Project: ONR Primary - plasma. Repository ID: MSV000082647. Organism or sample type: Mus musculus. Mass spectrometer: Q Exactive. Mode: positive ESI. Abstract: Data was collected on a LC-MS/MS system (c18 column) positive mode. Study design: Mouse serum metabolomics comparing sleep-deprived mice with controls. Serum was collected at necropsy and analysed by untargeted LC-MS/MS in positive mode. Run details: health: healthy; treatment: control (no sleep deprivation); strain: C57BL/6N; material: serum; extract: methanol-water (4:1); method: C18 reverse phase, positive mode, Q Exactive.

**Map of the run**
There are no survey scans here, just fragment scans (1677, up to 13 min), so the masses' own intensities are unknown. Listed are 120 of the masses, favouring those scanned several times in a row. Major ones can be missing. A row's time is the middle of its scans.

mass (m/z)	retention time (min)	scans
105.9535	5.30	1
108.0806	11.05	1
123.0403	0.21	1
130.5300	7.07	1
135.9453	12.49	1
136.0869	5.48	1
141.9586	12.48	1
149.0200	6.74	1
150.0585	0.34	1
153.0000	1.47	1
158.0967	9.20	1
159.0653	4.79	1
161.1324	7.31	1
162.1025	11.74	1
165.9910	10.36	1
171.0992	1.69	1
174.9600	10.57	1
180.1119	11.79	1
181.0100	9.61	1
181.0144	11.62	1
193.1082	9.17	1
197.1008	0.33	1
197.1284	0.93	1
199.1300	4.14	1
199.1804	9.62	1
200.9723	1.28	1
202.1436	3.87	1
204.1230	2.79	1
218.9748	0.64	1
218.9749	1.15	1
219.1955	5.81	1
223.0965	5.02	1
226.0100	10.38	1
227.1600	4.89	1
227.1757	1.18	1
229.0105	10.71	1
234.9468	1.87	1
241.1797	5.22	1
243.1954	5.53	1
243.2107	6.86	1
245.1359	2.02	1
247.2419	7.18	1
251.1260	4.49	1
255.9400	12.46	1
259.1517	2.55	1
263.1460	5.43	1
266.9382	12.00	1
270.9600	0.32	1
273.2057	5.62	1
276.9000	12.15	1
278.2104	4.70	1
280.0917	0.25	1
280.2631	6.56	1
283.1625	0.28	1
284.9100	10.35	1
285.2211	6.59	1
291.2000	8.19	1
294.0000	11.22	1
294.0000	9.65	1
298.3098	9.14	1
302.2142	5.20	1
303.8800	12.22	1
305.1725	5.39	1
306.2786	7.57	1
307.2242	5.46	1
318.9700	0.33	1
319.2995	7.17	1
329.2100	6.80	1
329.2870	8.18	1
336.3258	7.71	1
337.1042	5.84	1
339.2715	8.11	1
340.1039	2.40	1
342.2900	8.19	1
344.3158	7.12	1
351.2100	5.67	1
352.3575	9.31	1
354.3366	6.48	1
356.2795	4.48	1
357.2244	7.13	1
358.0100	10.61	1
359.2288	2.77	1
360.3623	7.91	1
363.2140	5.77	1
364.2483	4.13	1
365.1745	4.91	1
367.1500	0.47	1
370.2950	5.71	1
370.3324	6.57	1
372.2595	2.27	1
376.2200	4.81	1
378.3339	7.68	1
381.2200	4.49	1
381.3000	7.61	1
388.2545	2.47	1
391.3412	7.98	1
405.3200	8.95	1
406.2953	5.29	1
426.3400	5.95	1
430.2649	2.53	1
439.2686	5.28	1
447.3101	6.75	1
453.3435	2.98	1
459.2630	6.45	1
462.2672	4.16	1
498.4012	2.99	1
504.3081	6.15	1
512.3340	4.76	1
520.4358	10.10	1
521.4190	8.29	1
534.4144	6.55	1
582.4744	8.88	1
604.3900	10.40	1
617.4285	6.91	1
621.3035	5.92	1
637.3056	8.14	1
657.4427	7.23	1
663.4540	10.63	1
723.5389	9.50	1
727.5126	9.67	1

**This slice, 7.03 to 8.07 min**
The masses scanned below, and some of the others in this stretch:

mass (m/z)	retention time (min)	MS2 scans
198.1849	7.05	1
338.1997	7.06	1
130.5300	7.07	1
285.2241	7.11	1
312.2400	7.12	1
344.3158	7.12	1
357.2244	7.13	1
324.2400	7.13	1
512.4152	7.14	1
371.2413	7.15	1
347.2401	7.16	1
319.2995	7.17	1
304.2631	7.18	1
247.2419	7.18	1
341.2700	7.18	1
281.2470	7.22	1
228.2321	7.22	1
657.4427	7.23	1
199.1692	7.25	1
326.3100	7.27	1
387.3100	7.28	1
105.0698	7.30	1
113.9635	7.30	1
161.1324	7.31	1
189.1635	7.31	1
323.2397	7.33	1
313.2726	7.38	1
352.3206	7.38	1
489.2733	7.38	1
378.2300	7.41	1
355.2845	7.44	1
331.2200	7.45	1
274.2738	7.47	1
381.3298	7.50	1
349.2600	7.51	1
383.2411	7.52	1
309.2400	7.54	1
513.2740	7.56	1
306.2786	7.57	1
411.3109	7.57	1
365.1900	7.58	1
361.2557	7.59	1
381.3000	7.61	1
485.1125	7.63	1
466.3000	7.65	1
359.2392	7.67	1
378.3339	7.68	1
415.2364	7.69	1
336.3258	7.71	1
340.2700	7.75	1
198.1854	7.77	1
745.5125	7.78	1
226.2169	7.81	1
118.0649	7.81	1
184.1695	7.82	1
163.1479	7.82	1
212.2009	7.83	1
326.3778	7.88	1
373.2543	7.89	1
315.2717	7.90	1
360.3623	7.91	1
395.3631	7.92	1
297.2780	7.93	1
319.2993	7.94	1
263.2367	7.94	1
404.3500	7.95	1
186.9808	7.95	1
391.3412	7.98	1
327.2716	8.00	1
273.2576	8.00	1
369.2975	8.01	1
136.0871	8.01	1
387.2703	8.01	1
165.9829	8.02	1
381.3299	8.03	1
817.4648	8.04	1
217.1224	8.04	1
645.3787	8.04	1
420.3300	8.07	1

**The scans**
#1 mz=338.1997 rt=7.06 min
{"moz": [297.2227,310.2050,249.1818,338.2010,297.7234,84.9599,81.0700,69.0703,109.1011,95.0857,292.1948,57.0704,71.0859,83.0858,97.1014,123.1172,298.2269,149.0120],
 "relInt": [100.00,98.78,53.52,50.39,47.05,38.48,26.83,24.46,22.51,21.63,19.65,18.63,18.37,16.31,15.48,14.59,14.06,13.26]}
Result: Neutral losses: CO to 310.2050, CH2O2 to 292.1948. By mass alone: 123.1172 C9H15+, 109.1011 C8H13+, 97.1014 C7H13+, 95.0857 C7H11+, 83.0858 C6H11+, 81.0700 C6H9+, 71.0859 C5H11+, 69.0703 C5H9+, 57.0704 C4H9+. Formula: undetermined. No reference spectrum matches.

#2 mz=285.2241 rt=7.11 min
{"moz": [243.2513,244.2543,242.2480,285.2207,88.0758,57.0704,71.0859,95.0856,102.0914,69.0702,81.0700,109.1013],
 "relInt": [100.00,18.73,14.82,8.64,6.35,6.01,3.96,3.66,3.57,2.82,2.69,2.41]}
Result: By mass alone: 57.0704 C4H9+. Formula: undetermined. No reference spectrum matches.

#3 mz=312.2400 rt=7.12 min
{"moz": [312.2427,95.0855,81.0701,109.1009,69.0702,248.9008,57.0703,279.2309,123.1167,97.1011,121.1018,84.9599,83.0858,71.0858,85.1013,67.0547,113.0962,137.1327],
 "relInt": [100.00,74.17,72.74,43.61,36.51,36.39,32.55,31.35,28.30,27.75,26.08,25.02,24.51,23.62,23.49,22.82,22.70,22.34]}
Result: By mass alone: 137.1327 C10H17+, 123.1167 C9H15+, 121.1018 C9H13+, 109.1009 C8H13+, 97.1011 C7H13+, 95.0855 C7H11+, 85.1013 C6H13+, 83.0858 C6H11+, 81.0701 C6H9+, 71.0858 C5H11+, 69.0702 C5H9+, 67.0547 C5H7+, 57.0703 C4H9+. Formula: undetermined. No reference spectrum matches.

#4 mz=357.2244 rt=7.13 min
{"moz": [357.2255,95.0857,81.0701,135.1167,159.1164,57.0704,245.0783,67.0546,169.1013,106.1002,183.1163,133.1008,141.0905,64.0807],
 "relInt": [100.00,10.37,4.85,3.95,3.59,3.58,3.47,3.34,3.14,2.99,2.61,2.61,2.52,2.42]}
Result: By mass alone: 169.1013 C13H13+, 159.1164 C12H15+, 135.1167 C10H15+, 133.1008 C10H13+, 95.0857 C7H11+, 81.0701 C6H9+, 67.0546 C5H7+, 57.0704 C4H9+. Formula: undetermined. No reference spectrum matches.

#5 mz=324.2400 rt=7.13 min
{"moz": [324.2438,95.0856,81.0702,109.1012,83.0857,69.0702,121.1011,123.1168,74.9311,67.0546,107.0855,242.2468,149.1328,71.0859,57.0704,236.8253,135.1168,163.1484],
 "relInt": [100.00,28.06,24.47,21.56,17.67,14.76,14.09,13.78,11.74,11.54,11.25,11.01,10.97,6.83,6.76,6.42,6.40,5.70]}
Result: By mass alone: 163.1484 C12H19+, 149.1328 C11H17+, 135.1168 C10H15+, 123.1168 C9H15+, 121.1011 C9H13+, 109.1012 C8H13+, 107.0855 C8H11+, 95.0856 C7H11+, 83.0857 C6H11+, 81.0702 C6H9+, 71.0859 C5H11+, 69.0702 C5H9+, 67.0546 C5H7+, 57.0704 C4H9+. Formula: undetermined. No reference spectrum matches.

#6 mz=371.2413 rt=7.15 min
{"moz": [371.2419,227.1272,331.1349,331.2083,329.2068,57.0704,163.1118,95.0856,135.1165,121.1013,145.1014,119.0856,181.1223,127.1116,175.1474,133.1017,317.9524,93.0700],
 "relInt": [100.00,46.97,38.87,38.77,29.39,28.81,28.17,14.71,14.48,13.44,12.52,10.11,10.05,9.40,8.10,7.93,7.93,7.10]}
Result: By mass alone: 163.1118 C11H15O+, 145.1014 C11H13+, 135.1165 C10H15+, 133.1017 C10H13+, 127.1116 C8H15O+, 121.1013 C9H13+, 119.0856 C9H11+, 95.0856 C7H11+, 93.0700 C7H9+, 57.0704 C4H9+. Formula: undetermined. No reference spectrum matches.

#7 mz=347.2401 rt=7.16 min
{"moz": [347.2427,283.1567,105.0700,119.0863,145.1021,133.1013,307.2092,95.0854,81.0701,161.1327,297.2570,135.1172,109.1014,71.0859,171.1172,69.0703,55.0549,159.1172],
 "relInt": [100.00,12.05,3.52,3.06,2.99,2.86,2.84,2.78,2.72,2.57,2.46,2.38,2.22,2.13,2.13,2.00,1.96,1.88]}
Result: By mass alone: 171.1172 C13H15+, 161.1327 C12H17+, 159.1172 C12H15+, 135.1172 C10H15+, 133.1013 C10H13+, 109.1014 C8H13+, 105.0700 C8H9+, 95.0854 C7H11+, 81.0701 C6H9+, 71.0859 C5H11+, 69.0703 C5H9+. Formula: undetermined. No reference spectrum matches.

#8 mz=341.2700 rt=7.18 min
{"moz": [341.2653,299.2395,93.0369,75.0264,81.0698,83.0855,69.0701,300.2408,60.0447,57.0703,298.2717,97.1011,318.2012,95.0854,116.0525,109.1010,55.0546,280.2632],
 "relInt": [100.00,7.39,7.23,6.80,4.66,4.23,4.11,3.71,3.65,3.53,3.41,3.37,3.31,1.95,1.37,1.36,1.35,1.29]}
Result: By mass alone: 109.1010 C8H13+, 97.1011 C7H13+, 95.0854 C7H11+, 83.0855 C6H11+, 81.0698 C6H9+, 69.0701 C5H9+, 60.0447 C2H6NO+, 57.0703 C4H9+, 55.0546 C4H7+. Formula: undetermined. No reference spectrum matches.

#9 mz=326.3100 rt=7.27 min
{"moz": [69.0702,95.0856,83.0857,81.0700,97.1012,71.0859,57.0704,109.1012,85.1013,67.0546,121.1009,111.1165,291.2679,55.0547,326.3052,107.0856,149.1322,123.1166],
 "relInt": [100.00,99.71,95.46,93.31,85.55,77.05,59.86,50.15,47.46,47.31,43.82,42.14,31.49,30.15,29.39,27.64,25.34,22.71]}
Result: By mass alone: 123.1166 C9H15+, 121.1009 C9H13+, 111.1165 C8H15+, 109.1012 C8H13+, 107.0856 C8H11+, 97.1012 C7H13+, 95.0856 C7H11+, 85.1013 C6H13+, 83.0857 C6H11+, 81.0700 C6H9+, 71.0859 C5H11+, 69.0702 C5H9+, 67.0546 C5H7+, 57.0704 C4H9+, 55.0547 C4H7+. Formula: undetermined. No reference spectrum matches.

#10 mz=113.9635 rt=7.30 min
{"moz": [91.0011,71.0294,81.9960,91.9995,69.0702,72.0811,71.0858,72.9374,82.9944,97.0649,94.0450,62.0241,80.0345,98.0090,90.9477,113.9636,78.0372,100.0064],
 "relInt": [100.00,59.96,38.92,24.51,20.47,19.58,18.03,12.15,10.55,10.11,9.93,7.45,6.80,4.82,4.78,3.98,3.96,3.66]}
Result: Formula: undetermined. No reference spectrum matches.

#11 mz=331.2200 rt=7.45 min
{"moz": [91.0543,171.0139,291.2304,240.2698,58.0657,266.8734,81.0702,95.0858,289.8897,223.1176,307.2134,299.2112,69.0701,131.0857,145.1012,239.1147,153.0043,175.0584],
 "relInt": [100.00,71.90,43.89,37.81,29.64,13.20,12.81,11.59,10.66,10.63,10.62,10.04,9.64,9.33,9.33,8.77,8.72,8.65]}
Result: By mass alone: 145.1012 C11H13+, 131.0857 C10H11+, 95.0858 C7H11+, 91.0543 C7H7+, 81.0702 C6H9+, 69.0701 C5H9+, 58.0657 C3H8N+. Formula: undetermined. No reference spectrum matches.

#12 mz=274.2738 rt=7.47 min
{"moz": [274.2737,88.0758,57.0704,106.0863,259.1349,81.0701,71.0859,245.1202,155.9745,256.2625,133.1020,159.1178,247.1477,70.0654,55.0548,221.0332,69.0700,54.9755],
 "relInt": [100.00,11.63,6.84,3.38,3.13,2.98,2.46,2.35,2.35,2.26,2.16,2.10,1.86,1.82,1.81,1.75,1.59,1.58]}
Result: C16H36NO2+; most likely C16H35NO2 as [M+H]+. No structure assigned. (p = 0.86).
Fragment ions:
274.2737 = C16H36NO2+ (precursor)
106.0863 = C4H12NO2+ loss of C12H24
88.0758 = C4H10NO+ loss of C12H26O
81.0701 = C6H9+
71.0859 = C5H11+
70.0654 = C4H8N+
69.0700 = C5H9+
57.0704 = C4H9+
55.0548 = C4H7+
Candidates, with the chance of each:
Lauryldiethanolamine, CCCCCCCCCCCCN(CCO)CCO as [M+H]+: 34%
Palmitic acid, CCCCCCCCCCCCCCCC(=O)O as [M+NH4]+: 28%
Methyl pentadecanoate, CCCCCCCCCCCCCCC(=O)OC as [M+NH4]+: 3%
not listed: 35%

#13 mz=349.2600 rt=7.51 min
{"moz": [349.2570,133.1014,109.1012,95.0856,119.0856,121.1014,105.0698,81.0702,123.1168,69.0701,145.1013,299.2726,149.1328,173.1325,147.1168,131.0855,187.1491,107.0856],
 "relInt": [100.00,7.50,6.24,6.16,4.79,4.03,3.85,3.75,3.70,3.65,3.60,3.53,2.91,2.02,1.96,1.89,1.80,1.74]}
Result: By mass alone: 173.1325 C13H17+, 149.1328 C11H17+, 147.1168 C11H15+, 145.1013 C11H13+, 133.1014 C10H13+, 131.0855 C10H11+, 123.1168 C9H15+, 121.1014 C9H13+, 119.0856 C9H11+, 109.1012 C8H13+, 107.0856 C8H11+, 105.0698 C8H9+, 95.0856 C7H11+, 81.0702 C6H9+, 69.0701 C5H9+. Ranked ion formulas (unconfirmed): C19H33N4O2+, score 0.23. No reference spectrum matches.

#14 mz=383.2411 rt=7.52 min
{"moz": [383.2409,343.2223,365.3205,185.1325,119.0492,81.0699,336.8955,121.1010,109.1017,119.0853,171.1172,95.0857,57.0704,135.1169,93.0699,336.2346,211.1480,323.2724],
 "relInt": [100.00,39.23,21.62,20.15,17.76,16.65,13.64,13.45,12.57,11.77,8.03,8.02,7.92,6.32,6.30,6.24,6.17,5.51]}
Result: By mass alone: 171.1172 C13H15+, 135.1169 C10H15+, 121.1010 C9H13+, 119.0853 C9H11+, 109.1017 C8H13+, 95.0857 C7H11+, 93.0699 C7H9+, 81.0699 C6H9+, 57.0704 C4H9+. Formula: undetermined. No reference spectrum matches.

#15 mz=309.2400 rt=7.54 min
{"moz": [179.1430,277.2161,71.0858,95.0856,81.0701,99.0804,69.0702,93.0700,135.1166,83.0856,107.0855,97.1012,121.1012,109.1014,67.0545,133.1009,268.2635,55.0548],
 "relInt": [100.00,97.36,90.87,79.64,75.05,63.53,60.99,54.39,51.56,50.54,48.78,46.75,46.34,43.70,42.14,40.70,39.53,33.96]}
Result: By mass alone: 109.1014 C8H13+, 107.0855 C8H11+, 99.0804 C6H11O+, 97.1012 C7H13+, 95.0856 C7H11+, 93.0700 C7H9+, 83.0856 C6H11+, 81.0701 C6H9+, 71.0858 C5H11+, 69.0702 C5H9+, 67.0545 C5H7+, 55.0548 C4H7+. Formula: undetermined. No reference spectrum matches.

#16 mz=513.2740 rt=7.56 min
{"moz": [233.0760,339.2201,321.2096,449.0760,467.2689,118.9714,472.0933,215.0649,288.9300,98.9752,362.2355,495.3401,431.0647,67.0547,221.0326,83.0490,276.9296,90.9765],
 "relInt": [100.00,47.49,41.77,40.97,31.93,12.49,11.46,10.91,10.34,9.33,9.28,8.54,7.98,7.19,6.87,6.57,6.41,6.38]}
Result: Neutral losses: CH2O2 to 467.2689. By mass alone: 83.0490 C5H7O+, 67.0547 C5H7+. Formula: undetermined. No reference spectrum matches.

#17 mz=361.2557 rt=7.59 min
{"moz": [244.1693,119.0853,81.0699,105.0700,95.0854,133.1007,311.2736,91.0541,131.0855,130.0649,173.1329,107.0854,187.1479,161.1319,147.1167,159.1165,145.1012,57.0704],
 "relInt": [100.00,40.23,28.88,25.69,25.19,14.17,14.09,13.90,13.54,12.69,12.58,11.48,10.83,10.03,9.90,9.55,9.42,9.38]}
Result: By mass alone: 173.1329 C13H17+, 159.1165 C12H15+, 147.1167 C11H15+, 145.1012 C11H13+, 133.1007 C10H13+, 131.0855 C10H11+, 130.0649 C9H8N+, 119.0853 C9H11+, 107.0854 C8H11+, 105.0700 C8H9+, 95.0854 C7H11+, 91.0541 C7H7+, 81.0699 C6H9+, 57.0704 C4H9+. Formula: undetermined. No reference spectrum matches.

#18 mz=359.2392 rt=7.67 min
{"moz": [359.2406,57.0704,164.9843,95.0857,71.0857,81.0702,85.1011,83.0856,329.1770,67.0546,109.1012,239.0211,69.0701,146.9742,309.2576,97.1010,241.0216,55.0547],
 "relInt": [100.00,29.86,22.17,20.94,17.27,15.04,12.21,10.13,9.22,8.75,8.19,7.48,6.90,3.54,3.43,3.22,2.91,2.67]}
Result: By mass alone: 109.1012 C8H13+, 97.1010 C7H13+, 95.0857 C7H11+, 85.1011 C6H13+, 83.0856 C6H11+, 81.0702 C6H9+, 71.0857 C5H11+, 69.0701 C5H9+, 67.0546 C5H7+, 57.0704 C4H9+, 55.0547 C4H7+. Formula: undetermined. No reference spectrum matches.

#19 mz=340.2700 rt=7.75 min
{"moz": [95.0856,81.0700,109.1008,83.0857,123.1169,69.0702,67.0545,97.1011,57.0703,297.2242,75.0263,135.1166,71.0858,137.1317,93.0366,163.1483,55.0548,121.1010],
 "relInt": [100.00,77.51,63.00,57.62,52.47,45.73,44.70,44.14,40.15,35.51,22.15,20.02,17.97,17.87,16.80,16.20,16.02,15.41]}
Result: By mass alone: 135.1166 C10H15+, 123.1169 C9H15+, 121.1010 C9H13+, 109.1008 C8H13+, 97.1011 C7H13+, 95.0856 C7H11+, 83.0857 C6H11+, 81.0700 C6H9+, 71.0858 C5H11+, 69.0702 C5H9+, 67.0545 C5H7+, 57.0703 C4H9+, 55.0548 C4H7+. Formula: undetermined. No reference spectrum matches.

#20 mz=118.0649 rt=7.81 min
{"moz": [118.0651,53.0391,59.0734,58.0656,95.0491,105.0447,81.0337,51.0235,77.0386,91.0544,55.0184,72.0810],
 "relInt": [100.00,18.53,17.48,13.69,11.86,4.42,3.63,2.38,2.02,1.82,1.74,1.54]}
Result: Ion formula C8H8N+; adduct and structure open.

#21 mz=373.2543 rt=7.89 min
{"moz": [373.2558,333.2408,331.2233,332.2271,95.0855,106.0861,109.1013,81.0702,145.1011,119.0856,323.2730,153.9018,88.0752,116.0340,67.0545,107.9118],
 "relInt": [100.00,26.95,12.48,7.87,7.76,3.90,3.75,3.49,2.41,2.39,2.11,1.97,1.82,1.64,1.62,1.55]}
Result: By mass alone: 145.1011 C11H13+, 119.0856 C9H11+, 116.0340 C4H6NO3+, 109.1013 C8H13+, 106.0861 C4H12NO2+, 95.0855 C7H11+, 88.0752 C4H10NO+, 81.0702 C6H9+, 67.0545 C5H7+. Formula: undetermined. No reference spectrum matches.

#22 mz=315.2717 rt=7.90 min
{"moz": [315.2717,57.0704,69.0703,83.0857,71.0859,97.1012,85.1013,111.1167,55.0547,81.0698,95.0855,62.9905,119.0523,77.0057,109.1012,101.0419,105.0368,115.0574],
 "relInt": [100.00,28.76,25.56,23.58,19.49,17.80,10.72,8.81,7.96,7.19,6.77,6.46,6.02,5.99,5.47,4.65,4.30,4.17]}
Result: By mass alone: 111.1167 C8H15+, 109.1012 C8H13+, 97.1012 C7H13+, 95.0855 C7H11+, 85.1013 C6H13+, 83.0857 C6H11+, 81.0698 C6H9+, 71.0859 C5H11+, 69.0703 C5H9+, 57.0704 C4H9+, 55.0547 C4H7+. Ranked ion formulas (unconfirmed): C19H39OS+, score 0.10. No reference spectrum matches.

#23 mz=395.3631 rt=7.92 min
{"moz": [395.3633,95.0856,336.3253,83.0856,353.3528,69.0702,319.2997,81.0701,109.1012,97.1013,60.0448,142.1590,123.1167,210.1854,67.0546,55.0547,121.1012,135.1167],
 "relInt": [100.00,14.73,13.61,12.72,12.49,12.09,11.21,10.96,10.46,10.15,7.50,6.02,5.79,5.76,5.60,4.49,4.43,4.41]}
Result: Tentative composition C24H47N2O2+. (p = 0.78).
Fragment ions:
395.3633 = C24H47N2O2+ (precursor)
353.3528 = C22H45N2O+ loss of C2H2O
336.3253 = C22H42NO+ loss of C2H5NO
319.2997 = C22H39O+ loss of C2H8N2O
210.1854 = C13H24NO+ loss of C11H23NO
142.1590 = C9H20N+
135.1167 = C10H15+
123.1167 = C9H15+
121.1012 = C9H13+
109.1012 = C8H13+
97.1013 = C7H13+
95.0856 = C7H11+
83.0856 = C6H11+
81.0701 = C6H9+
69.0702 = C5H9+
67.0546 = C5H7+
60.0448 = C2H6NO+
55.0547 = C4H7+

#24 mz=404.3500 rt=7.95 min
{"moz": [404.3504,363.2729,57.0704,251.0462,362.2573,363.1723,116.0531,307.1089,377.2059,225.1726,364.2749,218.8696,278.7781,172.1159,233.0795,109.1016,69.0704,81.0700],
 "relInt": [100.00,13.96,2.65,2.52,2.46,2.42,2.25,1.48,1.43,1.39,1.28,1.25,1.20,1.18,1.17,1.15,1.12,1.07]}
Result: By mass alone: 109.1016 C8H13+, 81.0700 C6H9+, 69.0704 C5H9+, 57.0704 C4H9+. Formula: undetermined. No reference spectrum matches.

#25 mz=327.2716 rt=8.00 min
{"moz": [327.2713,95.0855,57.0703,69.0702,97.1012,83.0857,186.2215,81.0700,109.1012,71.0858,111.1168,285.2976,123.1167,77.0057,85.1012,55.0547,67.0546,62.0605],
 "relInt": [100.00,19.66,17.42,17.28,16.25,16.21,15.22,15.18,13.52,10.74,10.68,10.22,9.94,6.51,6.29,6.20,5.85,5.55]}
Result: By mass alone: 123.1167 C9H15+, 111.1168 C8H15+, 109.1012 C8H13+, 97.1012 C7H13+, 95.0855 C7H11+, 85.1012 C6H13+, 83.0857 C6H11+, 81.0700 C6H9+, 71.0858 C5H11+, 69.0702 C5H9+, 67.0546 C5H7+, 62.0605 C2H8NO+, 57.0703 C4H9+, 55.0547 C4H7+. Formula: undetermined. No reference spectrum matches.

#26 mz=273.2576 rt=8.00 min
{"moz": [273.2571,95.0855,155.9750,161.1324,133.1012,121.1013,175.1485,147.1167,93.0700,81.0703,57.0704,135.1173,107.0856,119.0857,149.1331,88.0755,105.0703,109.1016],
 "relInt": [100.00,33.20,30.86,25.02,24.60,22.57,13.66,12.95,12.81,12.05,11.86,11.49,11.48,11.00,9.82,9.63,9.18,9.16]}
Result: Ion formula C20H33+; adduct and structure open. (p = 1.00).
Fragment ions:
273.2571 = C20H33+ (precursor)
175.1485 = C13H19+ loss of C7H14
161.1324 = C12H17+ loss of C8H16
149.1331 = C11H17+ loss of C9H16
147.1167 = C11H15+ loss of C9H18
135.1173 = C10H15+ loss of C10H18
133.1012 = C10H13+ loss of C10H20
121.1013 = C9H13+ loss of C11H20
119.0857 = C9H11+ loss of C11H22
109.1016 = C8H13+ loss of C12H20
107.0856 = C8H11+ loss of C12H22
105.0703 = C8H9+ loss of C12H24
95.0855 = C7H11+ loss of C13H22
93.0700 = C7H9+ loss of C13H24
81.0703 = C6H9+ loss of C14H24
57.0704 = C4H9+

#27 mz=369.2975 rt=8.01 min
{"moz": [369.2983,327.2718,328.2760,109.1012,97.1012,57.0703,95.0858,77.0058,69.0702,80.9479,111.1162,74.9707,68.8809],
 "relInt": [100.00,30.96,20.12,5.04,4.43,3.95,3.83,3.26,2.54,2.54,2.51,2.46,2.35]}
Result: Ion formula C20H42NaO4+; adduct and structure open. This ion alone may not settle the call.

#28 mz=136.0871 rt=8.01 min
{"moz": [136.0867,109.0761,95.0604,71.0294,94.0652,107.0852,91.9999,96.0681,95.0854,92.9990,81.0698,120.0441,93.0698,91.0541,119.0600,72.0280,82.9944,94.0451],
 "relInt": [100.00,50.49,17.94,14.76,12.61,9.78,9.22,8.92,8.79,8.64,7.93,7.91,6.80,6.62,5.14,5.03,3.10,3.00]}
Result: Ion formula C7H10N3+; adduct and structure open. (p = 0.91).
Fragment ions:
136.0867 = C7H10N3+ (precursor)
119.0600 = C7H7N2+ loss of NH3
109.0761 = C6H9N2+ loss of HCN
95.0604 = C5H7N2+ loss of C2H3N
94.0652 = C6H8N+ loss of CH2N2
81.0698 = C6H9+ loss of CHN3

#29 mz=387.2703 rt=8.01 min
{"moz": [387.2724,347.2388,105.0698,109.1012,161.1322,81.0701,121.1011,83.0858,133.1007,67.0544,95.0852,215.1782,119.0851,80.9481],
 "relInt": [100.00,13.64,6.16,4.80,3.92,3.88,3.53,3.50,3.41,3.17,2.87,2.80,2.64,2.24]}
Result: By mass alone: 161.1322 C12H17+, 133.1007 C10H13+, 121.1011 C9H13+, 119.0851 C9H11+, 109.1012 C8H13+, 105.0698 C8H9+, 95.0852 C7H11+, 83.0858 C6H11+, 81.0701 C6H9+, 67.0544 C5H7+. Formula: undetermined. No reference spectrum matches.

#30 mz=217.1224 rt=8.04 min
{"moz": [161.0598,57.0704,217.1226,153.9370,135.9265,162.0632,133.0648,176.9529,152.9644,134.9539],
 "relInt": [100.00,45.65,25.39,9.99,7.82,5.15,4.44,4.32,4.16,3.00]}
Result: Ion formula C14H17O2+; adduct and structure open. (p = 1.00).
Fragment ions:
217.1226 = C14H17O2+ (precursor)
161.0598 = C10H9O2+ loss of C4H8
133.0648 = C9H9O+ loss of C5H8O
57.0704 = C4H9+ loss of C10H8O2

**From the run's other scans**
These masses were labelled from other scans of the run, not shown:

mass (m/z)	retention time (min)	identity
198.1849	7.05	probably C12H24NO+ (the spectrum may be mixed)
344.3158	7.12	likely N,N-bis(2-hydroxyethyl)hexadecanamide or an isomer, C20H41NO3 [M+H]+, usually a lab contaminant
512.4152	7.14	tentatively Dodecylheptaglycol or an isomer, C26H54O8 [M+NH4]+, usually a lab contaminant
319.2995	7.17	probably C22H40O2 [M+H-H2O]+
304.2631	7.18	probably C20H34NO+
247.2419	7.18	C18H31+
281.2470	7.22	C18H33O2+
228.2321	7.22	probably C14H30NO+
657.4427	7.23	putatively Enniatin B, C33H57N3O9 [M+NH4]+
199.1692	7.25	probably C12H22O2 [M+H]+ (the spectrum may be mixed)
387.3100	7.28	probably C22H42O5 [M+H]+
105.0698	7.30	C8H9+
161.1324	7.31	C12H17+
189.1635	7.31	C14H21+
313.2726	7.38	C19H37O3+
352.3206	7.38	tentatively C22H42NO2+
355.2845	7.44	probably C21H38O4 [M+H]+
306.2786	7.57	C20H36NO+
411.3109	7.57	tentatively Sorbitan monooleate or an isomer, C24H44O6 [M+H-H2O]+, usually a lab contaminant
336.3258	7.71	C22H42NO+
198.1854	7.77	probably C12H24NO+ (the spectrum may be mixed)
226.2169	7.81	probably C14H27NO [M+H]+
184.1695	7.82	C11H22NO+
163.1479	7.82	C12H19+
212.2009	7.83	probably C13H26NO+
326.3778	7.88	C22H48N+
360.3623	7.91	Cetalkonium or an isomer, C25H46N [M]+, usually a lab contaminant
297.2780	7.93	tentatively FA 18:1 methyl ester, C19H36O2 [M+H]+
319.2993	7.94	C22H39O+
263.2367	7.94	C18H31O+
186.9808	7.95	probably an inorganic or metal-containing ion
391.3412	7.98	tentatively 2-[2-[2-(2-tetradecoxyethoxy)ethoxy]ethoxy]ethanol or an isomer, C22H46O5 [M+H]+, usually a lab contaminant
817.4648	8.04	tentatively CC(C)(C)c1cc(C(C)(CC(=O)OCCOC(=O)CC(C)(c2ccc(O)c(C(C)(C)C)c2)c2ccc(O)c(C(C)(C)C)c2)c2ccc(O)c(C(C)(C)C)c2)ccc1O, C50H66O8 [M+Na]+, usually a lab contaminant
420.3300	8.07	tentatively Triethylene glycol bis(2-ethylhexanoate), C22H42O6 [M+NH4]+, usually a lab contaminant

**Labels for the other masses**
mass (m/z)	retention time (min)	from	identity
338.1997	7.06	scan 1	not assigned
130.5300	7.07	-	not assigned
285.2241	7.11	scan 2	not assigned
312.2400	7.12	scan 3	not assigned
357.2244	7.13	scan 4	not assigned
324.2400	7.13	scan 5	not assigned
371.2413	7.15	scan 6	not assigned
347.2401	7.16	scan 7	not assigned
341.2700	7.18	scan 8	not assigned
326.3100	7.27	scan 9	not assigned
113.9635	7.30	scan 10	not assigned
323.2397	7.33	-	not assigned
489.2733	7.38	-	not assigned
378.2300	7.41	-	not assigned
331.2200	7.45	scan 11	not assigned
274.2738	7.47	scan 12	probably C16H35NO2 [M+H]+
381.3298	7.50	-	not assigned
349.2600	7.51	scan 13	not assigned
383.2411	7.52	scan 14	not assigned
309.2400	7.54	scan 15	not assigned
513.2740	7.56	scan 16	not assigned
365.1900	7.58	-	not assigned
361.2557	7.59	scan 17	not assigned
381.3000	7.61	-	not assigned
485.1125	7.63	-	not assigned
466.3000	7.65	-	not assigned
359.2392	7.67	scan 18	not assigned
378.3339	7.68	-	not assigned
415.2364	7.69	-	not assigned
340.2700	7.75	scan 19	not assigned
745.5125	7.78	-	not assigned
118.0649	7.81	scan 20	probably C8H8N+
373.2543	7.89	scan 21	not assigned
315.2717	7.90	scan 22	not assigned
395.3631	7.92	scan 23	tentatively C24H47N2O2+
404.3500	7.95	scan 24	not assigned
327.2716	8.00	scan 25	not assigned
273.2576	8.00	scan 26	C20H33+
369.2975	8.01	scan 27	probably C20H42NaO4+
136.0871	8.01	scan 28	C7H10N3+
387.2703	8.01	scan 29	not assigned
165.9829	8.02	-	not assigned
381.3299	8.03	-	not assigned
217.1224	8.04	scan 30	C14H17O2+
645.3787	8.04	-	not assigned